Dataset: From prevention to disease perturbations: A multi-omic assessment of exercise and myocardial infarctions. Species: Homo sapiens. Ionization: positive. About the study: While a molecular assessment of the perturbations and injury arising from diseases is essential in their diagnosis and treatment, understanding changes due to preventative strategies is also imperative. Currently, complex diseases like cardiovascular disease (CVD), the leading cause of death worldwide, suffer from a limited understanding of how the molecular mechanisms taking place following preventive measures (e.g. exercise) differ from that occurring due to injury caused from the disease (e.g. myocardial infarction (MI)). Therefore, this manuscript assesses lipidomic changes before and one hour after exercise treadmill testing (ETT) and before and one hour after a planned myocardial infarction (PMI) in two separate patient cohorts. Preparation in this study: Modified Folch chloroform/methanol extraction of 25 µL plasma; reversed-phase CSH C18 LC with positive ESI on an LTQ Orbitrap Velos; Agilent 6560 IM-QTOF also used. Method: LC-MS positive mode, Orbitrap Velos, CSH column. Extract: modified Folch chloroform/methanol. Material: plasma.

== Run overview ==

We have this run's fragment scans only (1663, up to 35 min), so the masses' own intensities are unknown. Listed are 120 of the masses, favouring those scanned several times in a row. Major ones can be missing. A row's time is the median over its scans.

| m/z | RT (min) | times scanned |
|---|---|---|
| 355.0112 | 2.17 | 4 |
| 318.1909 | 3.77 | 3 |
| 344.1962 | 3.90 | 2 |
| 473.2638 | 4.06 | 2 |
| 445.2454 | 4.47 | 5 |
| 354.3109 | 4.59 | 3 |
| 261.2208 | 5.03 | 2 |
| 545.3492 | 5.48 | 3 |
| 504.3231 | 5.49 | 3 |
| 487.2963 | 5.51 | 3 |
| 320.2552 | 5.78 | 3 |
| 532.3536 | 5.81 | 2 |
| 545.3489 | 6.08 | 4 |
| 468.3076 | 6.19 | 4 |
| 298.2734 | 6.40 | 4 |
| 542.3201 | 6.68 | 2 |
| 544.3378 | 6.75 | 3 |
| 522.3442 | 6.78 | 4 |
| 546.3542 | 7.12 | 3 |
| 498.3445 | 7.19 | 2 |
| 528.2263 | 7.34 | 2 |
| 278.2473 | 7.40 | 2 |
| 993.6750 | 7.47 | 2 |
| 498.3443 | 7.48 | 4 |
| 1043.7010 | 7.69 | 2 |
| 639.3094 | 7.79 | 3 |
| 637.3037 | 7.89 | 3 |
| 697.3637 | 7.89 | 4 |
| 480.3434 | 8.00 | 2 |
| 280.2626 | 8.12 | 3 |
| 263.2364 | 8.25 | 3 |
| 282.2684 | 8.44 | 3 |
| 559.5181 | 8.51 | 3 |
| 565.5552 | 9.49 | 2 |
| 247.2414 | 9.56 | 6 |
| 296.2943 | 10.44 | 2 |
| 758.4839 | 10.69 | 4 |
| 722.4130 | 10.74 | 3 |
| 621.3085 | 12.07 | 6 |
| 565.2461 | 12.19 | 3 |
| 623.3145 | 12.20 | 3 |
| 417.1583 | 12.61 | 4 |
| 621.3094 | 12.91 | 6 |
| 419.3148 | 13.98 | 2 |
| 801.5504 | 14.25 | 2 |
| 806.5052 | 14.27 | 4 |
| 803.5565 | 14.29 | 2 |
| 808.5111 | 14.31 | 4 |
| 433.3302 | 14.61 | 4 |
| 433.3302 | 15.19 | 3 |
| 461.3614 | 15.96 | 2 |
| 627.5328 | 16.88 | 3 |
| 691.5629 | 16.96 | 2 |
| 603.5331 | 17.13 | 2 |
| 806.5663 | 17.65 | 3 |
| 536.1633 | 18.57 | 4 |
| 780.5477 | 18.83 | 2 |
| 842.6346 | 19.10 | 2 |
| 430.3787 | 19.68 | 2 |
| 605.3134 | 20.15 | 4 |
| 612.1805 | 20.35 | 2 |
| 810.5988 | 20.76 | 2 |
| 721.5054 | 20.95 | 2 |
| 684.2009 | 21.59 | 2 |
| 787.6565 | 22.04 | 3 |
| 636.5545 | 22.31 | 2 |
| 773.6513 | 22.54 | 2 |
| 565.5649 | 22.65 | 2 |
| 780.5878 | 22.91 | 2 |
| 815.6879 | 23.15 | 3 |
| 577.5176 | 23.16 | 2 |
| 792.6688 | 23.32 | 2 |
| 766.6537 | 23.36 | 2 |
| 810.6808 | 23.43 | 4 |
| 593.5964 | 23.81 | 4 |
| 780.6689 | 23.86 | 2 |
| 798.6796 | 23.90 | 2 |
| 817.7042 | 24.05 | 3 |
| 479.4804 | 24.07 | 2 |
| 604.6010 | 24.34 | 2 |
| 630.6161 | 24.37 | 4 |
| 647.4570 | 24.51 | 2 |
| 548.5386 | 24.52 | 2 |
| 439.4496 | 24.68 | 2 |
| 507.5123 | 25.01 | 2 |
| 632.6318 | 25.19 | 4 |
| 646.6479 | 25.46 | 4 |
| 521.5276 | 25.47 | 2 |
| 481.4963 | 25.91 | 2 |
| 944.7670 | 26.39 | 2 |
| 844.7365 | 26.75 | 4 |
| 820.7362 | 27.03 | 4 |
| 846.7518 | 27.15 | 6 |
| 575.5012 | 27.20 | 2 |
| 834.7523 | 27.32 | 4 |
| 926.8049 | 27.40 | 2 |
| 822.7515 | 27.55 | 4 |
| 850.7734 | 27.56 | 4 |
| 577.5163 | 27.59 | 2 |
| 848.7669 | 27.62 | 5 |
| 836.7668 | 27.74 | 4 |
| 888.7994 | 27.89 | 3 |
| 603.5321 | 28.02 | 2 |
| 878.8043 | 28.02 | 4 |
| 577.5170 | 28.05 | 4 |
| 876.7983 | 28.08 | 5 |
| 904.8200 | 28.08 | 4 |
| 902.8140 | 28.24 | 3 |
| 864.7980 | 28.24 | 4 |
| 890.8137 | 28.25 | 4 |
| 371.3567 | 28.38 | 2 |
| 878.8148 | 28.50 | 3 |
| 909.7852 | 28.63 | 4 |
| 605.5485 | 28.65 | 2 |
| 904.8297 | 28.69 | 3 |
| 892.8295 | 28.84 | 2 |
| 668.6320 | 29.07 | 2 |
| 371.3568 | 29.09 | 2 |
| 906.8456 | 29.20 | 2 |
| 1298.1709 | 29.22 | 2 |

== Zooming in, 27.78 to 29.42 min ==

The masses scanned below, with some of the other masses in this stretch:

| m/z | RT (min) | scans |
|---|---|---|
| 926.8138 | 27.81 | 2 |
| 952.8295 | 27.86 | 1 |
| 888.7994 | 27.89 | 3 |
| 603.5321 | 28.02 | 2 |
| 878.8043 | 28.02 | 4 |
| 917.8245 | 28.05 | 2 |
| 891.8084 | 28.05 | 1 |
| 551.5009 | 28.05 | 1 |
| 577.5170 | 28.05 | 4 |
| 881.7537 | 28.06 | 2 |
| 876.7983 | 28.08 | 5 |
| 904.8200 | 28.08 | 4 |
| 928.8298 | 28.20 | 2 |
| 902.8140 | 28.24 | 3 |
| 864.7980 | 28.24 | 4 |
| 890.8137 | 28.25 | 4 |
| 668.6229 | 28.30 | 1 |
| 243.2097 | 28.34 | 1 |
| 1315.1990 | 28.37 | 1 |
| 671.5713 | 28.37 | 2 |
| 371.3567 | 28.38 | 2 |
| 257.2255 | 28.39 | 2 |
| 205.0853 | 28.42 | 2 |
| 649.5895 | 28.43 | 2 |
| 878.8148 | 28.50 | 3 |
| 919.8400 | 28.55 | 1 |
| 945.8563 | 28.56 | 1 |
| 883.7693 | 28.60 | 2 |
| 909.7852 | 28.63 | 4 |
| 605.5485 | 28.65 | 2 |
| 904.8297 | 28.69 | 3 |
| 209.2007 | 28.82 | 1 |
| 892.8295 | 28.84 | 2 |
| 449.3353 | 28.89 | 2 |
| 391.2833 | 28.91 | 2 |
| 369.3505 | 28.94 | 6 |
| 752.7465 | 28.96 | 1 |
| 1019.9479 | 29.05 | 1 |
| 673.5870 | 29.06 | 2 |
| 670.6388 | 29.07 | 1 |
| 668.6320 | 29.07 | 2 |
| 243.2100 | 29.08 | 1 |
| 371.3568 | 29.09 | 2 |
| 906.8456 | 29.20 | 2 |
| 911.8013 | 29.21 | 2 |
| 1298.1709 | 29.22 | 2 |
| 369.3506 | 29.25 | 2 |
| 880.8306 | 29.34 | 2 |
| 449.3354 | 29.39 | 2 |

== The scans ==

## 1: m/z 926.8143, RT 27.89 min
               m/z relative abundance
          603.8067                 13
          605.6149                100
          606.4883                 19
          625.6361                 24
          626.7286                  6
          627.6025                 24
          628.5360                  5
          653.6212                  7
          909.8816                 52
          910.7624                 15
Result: The ion is C59H108NO6+.

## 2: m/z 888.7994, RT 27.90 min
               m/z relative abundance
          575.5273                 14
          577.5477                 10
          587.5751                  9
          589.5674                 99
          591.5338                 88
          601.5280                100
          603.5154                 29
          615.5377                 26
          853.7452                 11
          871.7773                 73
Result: Ion formula probably C56H106NO6+. Estimated probability 0.81.
Peaks: 575.5273 = C37H69NO3+• | 587.5751 = C40H75O2+ | 591.5338 = C38H71O4+ | 871.7773 = C56H103O6+ loss of NH3

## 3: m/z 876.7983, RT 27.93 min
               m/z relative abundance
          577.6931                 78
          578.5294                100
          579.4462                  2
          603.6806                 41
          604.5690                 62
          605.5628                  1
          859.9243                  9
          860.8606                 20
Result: Ion formula probably C55H106NO6+.

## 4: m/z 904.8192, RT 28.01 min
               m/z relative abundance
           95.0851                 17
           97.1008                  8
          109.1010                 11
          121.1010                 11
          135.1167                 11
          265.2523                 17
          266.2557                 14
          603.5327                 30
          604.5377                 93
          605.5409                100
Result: Ion formula probably C57H108NO6+. The selected precursor is its M+2 isotope peak.

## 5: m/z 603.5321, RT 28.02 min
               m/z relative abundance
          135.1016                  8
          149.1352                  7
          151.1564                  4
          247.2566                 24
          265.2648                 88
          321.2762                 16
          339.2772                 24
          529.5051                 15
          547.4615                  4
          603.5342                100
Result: Ion formula probably C39H71O4+. A better scan would help confirm this. Some main peaks are unassigned, so the spectrum may be mixed.

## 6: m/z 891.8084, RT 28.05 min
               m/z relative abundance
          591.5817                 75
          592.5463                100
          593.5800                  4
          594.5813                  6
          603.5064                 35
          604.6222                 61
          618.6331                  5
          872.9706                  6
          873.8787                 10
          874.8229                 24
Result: Ion formula probably C55H107N2O6+. This ion alone may not settle the call.

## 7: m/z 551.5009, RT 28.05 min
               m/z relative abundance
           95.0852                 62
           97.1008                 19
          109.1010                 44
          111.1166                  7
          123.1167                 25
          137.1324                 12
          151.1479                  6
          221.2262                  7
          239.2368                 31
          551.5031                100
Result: The ion is C35H67O4+. Estimated probability 1.00.
Peaks: 95.0852 = C7H11+ | 97.1008 = C7H13+ | 109.1010 = C8H13+ | 111.1166 = C8H15+ | 123.1167 = C9H15+ | 137.1324 = C10H17+ | 151.1479 = C11H19+ | 221.2262 = C16H29+ | 239.2368 = C16H31O+ | 551.5031 = C35H67O4+ (precursor)

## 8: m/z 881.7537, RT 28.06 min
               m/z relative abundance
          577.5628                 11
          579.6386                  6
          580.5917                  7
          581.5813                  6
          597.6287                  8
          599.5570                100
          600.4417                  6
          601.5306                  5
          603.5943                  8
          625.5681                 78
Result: The ion is C55H102NaO6+. A better scan would help confirm this.

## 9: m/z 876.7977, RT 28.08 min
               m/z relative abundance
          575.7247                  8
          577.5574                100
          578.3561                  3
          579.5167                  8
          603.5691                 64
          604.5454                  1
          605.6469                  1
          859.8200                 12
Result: The ion is C55H106NO6+. A better scan would help confirm this.

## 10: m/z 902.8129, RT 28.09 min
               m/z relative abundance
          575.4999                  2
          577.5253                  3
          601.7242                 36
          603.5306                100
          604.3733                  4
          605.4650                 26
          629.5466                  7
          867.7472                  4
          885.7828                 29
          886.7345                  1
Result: Ion formula probably C57H108NO6+.

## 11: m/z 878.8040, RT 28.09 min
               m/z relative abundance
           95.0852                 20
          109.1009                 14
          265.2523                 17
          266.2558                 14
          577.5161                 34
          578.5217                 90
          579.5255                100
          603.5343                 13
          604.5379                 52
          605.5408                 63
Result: Ion formula probably C55H106NO6+. The selected precursor is its M+2 isotope peak.

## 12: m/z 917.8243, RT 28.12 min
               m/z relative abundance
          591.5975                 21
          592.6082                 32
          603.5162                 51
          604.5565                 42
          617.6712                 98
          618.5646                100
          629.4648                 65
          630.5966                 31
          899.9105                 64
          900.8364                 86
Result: Ion formula probably C57H109N2O6+. A better scan would help confirm this.

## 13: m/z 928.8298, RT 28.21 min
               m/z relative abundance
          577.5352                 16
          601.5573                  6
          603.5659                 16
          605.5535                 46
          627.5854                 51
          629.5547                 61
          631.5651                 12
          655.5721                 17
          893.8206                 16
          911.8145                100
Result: The ion is C59H110NO6+. A better scan would help confirm this.

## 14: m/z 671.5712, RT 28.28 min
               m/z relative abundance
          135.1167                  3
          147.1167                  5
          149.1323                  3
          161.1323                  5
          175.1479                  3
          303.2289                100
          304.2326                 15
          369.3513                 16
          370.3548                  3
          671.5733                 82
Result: Tentatively the lipid CE 18:2 (C45H76O2, [M+Na]+). Estimated probability 0.57.
Peaks: 147.1167 = C11H15+ | 161.1323 = C12H17+ | 303.2289 = C18H32NaO2+ | 369.3513 = C27H45+ | 671.5733 = C45H76NaO2+ (precursor)

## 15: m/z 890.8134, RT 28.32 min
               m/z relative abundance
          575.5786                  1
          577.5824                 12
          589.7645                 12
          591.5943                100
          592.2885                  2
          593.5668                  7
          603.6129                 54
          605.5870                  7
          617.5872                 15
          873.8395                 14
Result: The ion is C56H108NO6+. Estimated probability 0.98. Likely class: Glycerolipids. A better scan would help confirm this.
Peaks: 605.5870 = C40H77O3+ | 617.5872 = C41H77O3+

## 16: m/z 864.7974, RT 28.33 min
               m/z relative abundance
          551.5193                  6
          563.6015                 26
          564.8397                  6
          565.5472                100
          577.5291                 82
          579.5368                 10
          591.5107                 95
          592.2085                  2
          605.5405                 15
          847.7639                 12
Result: The ion is C54H106NO6+. A better scan would help confirm this.

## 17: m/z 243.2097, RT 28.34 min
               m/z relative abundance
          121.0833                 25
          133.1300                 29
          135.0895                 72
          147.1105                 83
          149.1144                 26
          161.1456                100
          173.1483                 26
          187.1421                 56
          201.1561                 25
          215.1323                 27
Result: The ion is C18H27+. A better scan would help confirm this. Some main peaks are unassigned, so the spectrum may be mixed.

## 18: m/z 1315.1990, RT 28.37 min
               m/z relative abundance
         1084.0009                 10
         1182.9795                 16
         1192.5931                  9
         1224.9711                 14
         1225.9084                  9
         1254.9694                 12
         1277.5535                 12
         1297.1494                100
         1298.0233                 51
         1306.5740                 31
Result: Ion formula probably C90H156NO4+. This ion alone may not settle the call.

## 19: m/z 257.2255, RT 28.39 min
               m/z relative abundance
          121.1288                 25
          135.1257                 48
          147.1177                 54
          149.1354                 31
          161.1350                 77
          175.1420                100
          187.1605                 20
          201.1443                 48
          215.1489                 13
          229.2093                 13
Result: The ion is C19H29+. A better scan would help confirm this. Some main peaks are unassigned, so the spectrum may be mixed.

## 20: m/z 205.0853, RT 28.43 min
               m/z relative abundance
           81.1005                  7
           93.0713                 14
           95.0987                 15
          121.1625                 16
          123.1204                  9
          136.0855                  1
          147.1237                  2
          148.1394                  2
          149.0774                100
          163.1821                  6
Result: The ion is C12H13O3+. A better scan would help confirm this. Some main peaks are unassigned, so the spectrum may be mixed.

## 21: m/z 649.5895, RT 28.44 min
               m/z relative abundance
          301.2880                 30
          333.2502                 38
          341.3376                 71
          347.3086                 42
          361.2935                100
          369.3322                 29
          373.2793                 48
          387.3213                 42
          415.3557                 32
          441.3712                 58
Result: Appears at about the same time as scan 14, and the two masses fit one molecule, C45H76O2, as [M+Na]+ there and [M+H]+ here. The ion is then C45H77O2+.

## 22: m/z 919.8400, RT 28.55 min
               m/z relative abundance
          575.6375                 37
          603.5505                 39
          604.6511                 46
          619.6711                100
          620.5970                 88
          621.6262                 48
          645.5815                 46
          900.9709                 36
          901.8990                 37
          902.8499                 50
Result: The ion is C57H111N2O6+. This ion alone may not settle the call.

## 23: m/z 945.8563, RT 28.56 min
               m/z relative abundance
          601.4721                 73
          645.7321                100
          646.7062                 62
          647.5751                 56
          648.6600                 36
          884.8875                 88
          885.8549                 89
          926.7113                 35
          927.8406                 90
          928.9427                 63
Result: Ion formula probably C59H113N2O6+. This ion alone may not settle the call.

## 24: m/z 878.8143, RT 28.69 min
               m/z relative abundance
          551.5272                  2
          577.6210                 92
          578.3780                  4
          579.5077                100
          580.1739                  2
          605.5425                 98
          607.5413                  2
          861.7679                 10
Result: The ion is C55H108NO6+. A better scan would help confirm this.

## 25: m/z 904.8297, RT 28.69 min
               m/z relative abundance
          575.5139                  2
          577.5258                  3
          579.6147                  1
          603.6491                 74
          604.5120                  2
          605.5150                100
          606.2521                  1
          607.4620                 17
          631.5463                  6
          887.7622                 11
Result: Ion formula probably C57H110NO6+.

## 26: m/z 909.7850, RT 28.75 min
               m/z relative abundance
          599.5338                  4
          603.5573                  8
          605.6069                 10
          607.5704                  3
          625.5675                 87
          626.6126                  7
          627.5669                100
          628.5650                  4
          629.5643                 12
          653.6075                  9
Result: The ion is C57H106NaO6+. A better scan would help confirm this.

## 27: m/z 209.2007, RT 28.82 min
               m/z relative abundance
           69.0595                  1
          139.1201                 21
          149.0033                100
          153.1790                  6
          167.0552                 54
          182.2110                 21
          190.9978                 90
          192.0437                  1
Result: The ion is C13H25N2+. A better scan would help confirm this. Some main peaks are unassigned, so the spectrum may be mixed.

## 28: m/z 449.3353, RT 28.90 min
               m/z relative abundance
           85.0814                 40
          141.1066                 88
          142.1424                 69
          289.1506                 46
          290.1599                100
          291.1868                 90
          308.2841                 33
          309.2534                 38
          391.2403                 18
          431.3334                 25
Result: Ion formula probably C26H45N2O4+. A better scan would help confirm this. Some main peaks are unassigned, so the spectrum may be mixed.

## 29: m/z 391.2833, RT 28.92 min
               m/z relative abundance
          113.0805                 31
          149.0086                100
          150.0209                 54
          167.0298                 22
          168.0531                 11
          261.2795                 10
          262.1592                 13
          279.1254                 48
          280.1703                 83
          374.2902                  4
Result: Ion formula probably C24H39O4+. Some main peaks are unassigned, so the spectrum may be mixed.

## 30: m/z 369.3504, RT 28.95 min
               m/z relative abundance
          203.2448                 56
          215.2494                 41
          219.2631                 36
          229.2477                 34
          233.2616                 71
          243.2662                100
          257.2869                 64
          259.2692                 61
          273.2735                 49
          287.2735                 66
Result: Ion formula probably C27H45+. A better scan would help confirm this. Some main peaks are unassigned, so the spectrum may be mixed.

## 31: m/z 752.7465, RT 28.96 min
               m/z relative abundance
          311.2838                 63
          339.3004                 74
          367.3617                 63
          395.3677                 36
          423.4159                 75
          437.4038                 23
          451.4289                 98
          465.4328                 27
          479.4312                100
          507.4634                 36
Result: Ion formula probably C48H98NO4+. A better scan would help confirm this. Some main peaks are unassigned, so the spectrum may be mixed.

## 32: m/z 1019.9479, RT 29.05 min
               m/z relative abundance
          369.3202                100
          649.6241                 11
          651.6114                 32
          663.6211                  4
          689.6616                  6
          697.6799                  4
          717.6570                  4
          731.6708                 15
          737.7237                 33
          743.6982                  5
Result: Ion formula probably C72H123O2+. A better scan would help confirm this. Some main peaks are unassigned, so the spectrum may be mixed.

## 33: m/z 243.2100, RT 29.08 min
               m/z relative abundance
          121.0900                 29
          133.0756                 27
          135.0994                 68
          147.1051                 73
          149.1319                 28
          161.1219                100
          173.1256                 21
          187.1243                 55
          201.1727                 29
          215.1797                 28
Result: The ion is C18H27+. A better scan would help confirm this. Some main peaks are unassigned, so the spectrum may be mixed.

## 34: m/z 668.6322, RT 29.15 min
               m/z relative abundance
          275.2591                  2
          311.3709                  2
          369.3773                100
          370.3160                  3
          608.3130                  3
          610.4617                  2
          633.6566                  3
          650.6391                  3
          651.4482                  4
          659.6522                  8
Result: Ion formula probably C45H82NO2+. A better scan would help confirm this. Some main peaks are unassigned, so the spectrum may be mixed.

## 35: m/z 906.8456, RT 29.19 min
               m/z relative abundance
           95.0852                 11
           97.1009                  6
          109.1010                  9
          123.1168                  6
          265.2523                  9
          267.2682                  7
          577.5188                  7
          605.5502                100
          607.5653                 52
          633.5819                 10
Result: Level 3: TG 54:1 | C57H108O6 | [M+NH4]+. Sum composition; the individual chains are not resolved.
Peaks: 95.0852 = C7H11+ | 97.1009 = C7H13+ | 109.1010 = C8H13+ | 123.1168 = C9H15+ | 265.2523 = C18H33O+ | 267.2682 = C18H35O+ | 577.5188 = C37H69O4+ | 605.5502 = C39H73O4+ | 607.5653 = C39H75O4+ | 633.5819 = C41H77O4+

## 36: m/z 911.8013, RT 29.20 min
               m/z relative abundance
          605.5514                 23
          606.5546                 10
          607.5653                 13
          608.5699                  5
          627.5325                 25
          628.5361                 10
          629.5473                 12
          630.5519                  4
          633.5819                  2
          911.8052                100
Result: Elutes with scan 35, and the two masses fit one molecule, C57H108O6, as [M+NH4]+ there and [M+Na]+ here. So this ion is probably C57H108NaO6+.
Peaks: 605.5514 = C39H73O4+ | 627.5325 = C39H72NaO4+ | 633.5819 = C41H77O4+ | 911.8052 = C57H108NaO6+ (precursor)

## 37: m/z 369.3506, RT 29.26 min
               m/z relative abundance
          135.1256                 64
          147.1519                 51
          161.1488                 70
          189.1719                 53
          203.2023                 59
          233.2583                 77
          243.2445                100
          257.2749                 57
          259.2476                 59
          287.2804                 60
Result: The ion is C27H45+. A better scan would help confirm this. Some main peaks are unassigned, so the spectrum may be mixed.

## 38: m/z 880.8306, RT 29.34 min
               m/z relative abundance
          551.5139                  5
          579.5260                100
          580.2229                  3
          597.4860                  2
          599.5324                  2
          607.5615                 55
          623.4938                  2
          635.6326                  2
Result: The ion is C55H110NO6+. A better scan would help confirm this.

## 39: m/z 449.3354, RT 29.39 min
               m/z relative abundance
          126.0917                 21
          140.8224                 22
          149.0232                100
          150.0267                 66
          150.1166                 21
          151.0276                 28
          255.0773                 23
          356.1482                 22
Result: Ion formula probably C26H45N2O4+. A better scan would help confirm this.

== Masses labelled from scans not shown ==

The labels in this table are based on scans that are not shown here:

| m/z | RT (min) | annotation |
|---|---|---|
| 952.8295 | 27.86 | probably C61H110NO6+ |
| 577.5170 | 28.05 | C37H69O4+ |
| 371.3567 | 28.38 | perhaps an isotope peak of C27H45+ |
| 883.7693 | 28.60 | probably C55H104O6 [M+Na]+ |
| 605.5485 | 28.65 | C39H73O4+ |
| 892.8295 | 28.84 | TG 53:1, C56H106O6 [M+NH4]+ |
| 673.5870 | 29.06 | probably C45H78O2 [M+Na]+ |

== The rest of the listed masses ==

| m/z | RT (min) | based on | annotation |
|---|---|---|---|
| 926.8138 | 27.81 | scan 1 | probably C59H108NO6+ |
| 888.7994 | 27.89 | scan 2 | tentatively C56H106NO6+ |
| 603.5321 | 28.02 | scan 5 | tentatively C39H71O4+ (the spectrum may be mixed) |
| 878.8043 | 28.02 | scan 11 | perhaps an isotope peak of C55H106NO6+ |
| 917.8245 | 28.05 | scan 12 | tentatively C57H109N2O6+ |
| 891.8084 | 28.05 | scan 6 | tentatively C55H107N2O6+ |
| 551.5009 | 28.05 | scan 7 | C35H67O4+ |
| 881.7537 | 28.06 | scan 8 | probably C55H102NaO6+ |
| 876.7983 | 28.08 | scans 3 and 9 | tentatively C55H106NO6+ |
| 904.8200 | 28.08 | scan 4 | perhaps an isotope peak of C57H108NO6+ |
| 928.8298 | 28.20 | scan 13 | probably C59H110NO6+ |
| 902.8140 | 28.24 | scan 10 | tentatively C57H108NO6+ |
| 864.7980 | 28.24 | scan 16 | probably C54H106NO6+ |
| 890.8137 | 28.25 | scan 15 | probably C56H108NO6+ |
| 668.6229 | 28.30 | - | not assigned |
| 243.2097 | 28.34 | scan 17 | probably C18H27+ (the spectrum may be mixed) |
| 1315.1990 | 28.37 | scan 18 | tentatively C90H156NO4+ |
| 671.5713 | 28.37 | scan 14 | tentatively CE 18:2, C45H76O2 [M+Na]+ |
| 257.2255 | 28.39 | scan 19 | probably C19H29+ (the spectrum may be mixed) |
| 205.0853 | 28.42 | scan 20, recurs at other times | probably C12H13O3+ (the spectrum may be mixed) (perhaps background, or a peak's tail) |
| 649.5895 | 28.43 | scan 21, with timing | probably [M+H]+ of the molecule that gives 671.5713 (tentatively CE 18:2) |
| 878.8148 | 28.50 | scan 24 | probably C55H108NO6+ |
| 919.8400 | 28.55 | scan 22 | probably C57H111N2O6+ |
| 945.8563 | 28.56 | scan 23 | tentatively C59H113N2O6+ |
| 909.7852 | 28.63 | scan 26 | probably C57H106NaO6+ |
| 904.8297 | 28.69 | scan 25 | tentatively C57H110NO6+ |
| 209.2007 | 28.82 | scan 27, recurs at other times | probably C13H25N2+ (the spectrum may be mixed) (perhaps background, or a peak's tail) |
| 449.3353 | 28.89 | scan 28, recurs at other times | tentatively C26H45N2O4+ (the spectrum may be mixed) (perhaps background, or a peak's tail) |
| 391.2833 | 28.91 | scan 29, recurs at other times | tentatively C24H39O4+ (the spectrum may be mixed) (perhaps background, or a peak's tail) |
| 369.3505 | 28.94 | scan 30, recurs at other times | tentatively C27H45+ (the spectrum may be mixed) (perhaps background, or a peak's tail) |
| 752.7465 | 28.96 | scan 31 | tentatively C48H98NO4+ (the spectrum may be mixed) |
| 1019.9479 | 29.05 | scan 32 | tentatively C72H123O2+ (the spectrum may be mixed) |
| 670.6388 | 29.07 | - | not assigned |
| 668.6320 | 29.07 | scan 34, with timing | probably [M+NH4]+ of the molecule that gives 673.5870 (C45H78O2) |
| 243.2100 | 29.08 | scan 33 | probably C18H27+ (the spectrum may be mixed) |
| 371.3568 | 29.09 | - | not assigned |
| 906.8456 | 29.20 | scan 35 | TG 54:1, C57H108O6 [M+NH4]+ |
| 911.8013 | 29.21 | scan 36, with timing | probably [M+Na]+ of the molecule that gives 906.8456 (TG 54:1) |
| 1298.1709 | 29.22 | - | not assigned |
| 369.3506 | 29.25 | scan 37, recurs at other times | probably C27H45+ (the spectrum may be mixed) (perhaps background, or a peak's tail) |
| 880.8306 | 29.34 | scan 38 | probably C55H110NO6+ |
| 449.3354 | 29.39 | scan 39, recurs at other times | tentatively C26H45N2O4+ (perhaps background, or a peak's tail) |

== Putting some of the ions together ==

- At 28.37 min, 2 masses probably come from one molecule, tentatively CE 18:2 (C45H76O2): 671.5713 [M+Na]+ and 649.5895 [M+H]+.
- At 29.06 min, 2 masses probably come from one molecule, C45H78O2: 673.5870 [M+Na]+ and 668.6320 [M+NH4]+.
- At 29.20 min, 2 masses probably come from one molecule, TG 54:1 (C57H108O6): 906.8456 [M+NH4]+ and 911.8013 [M+Na]+.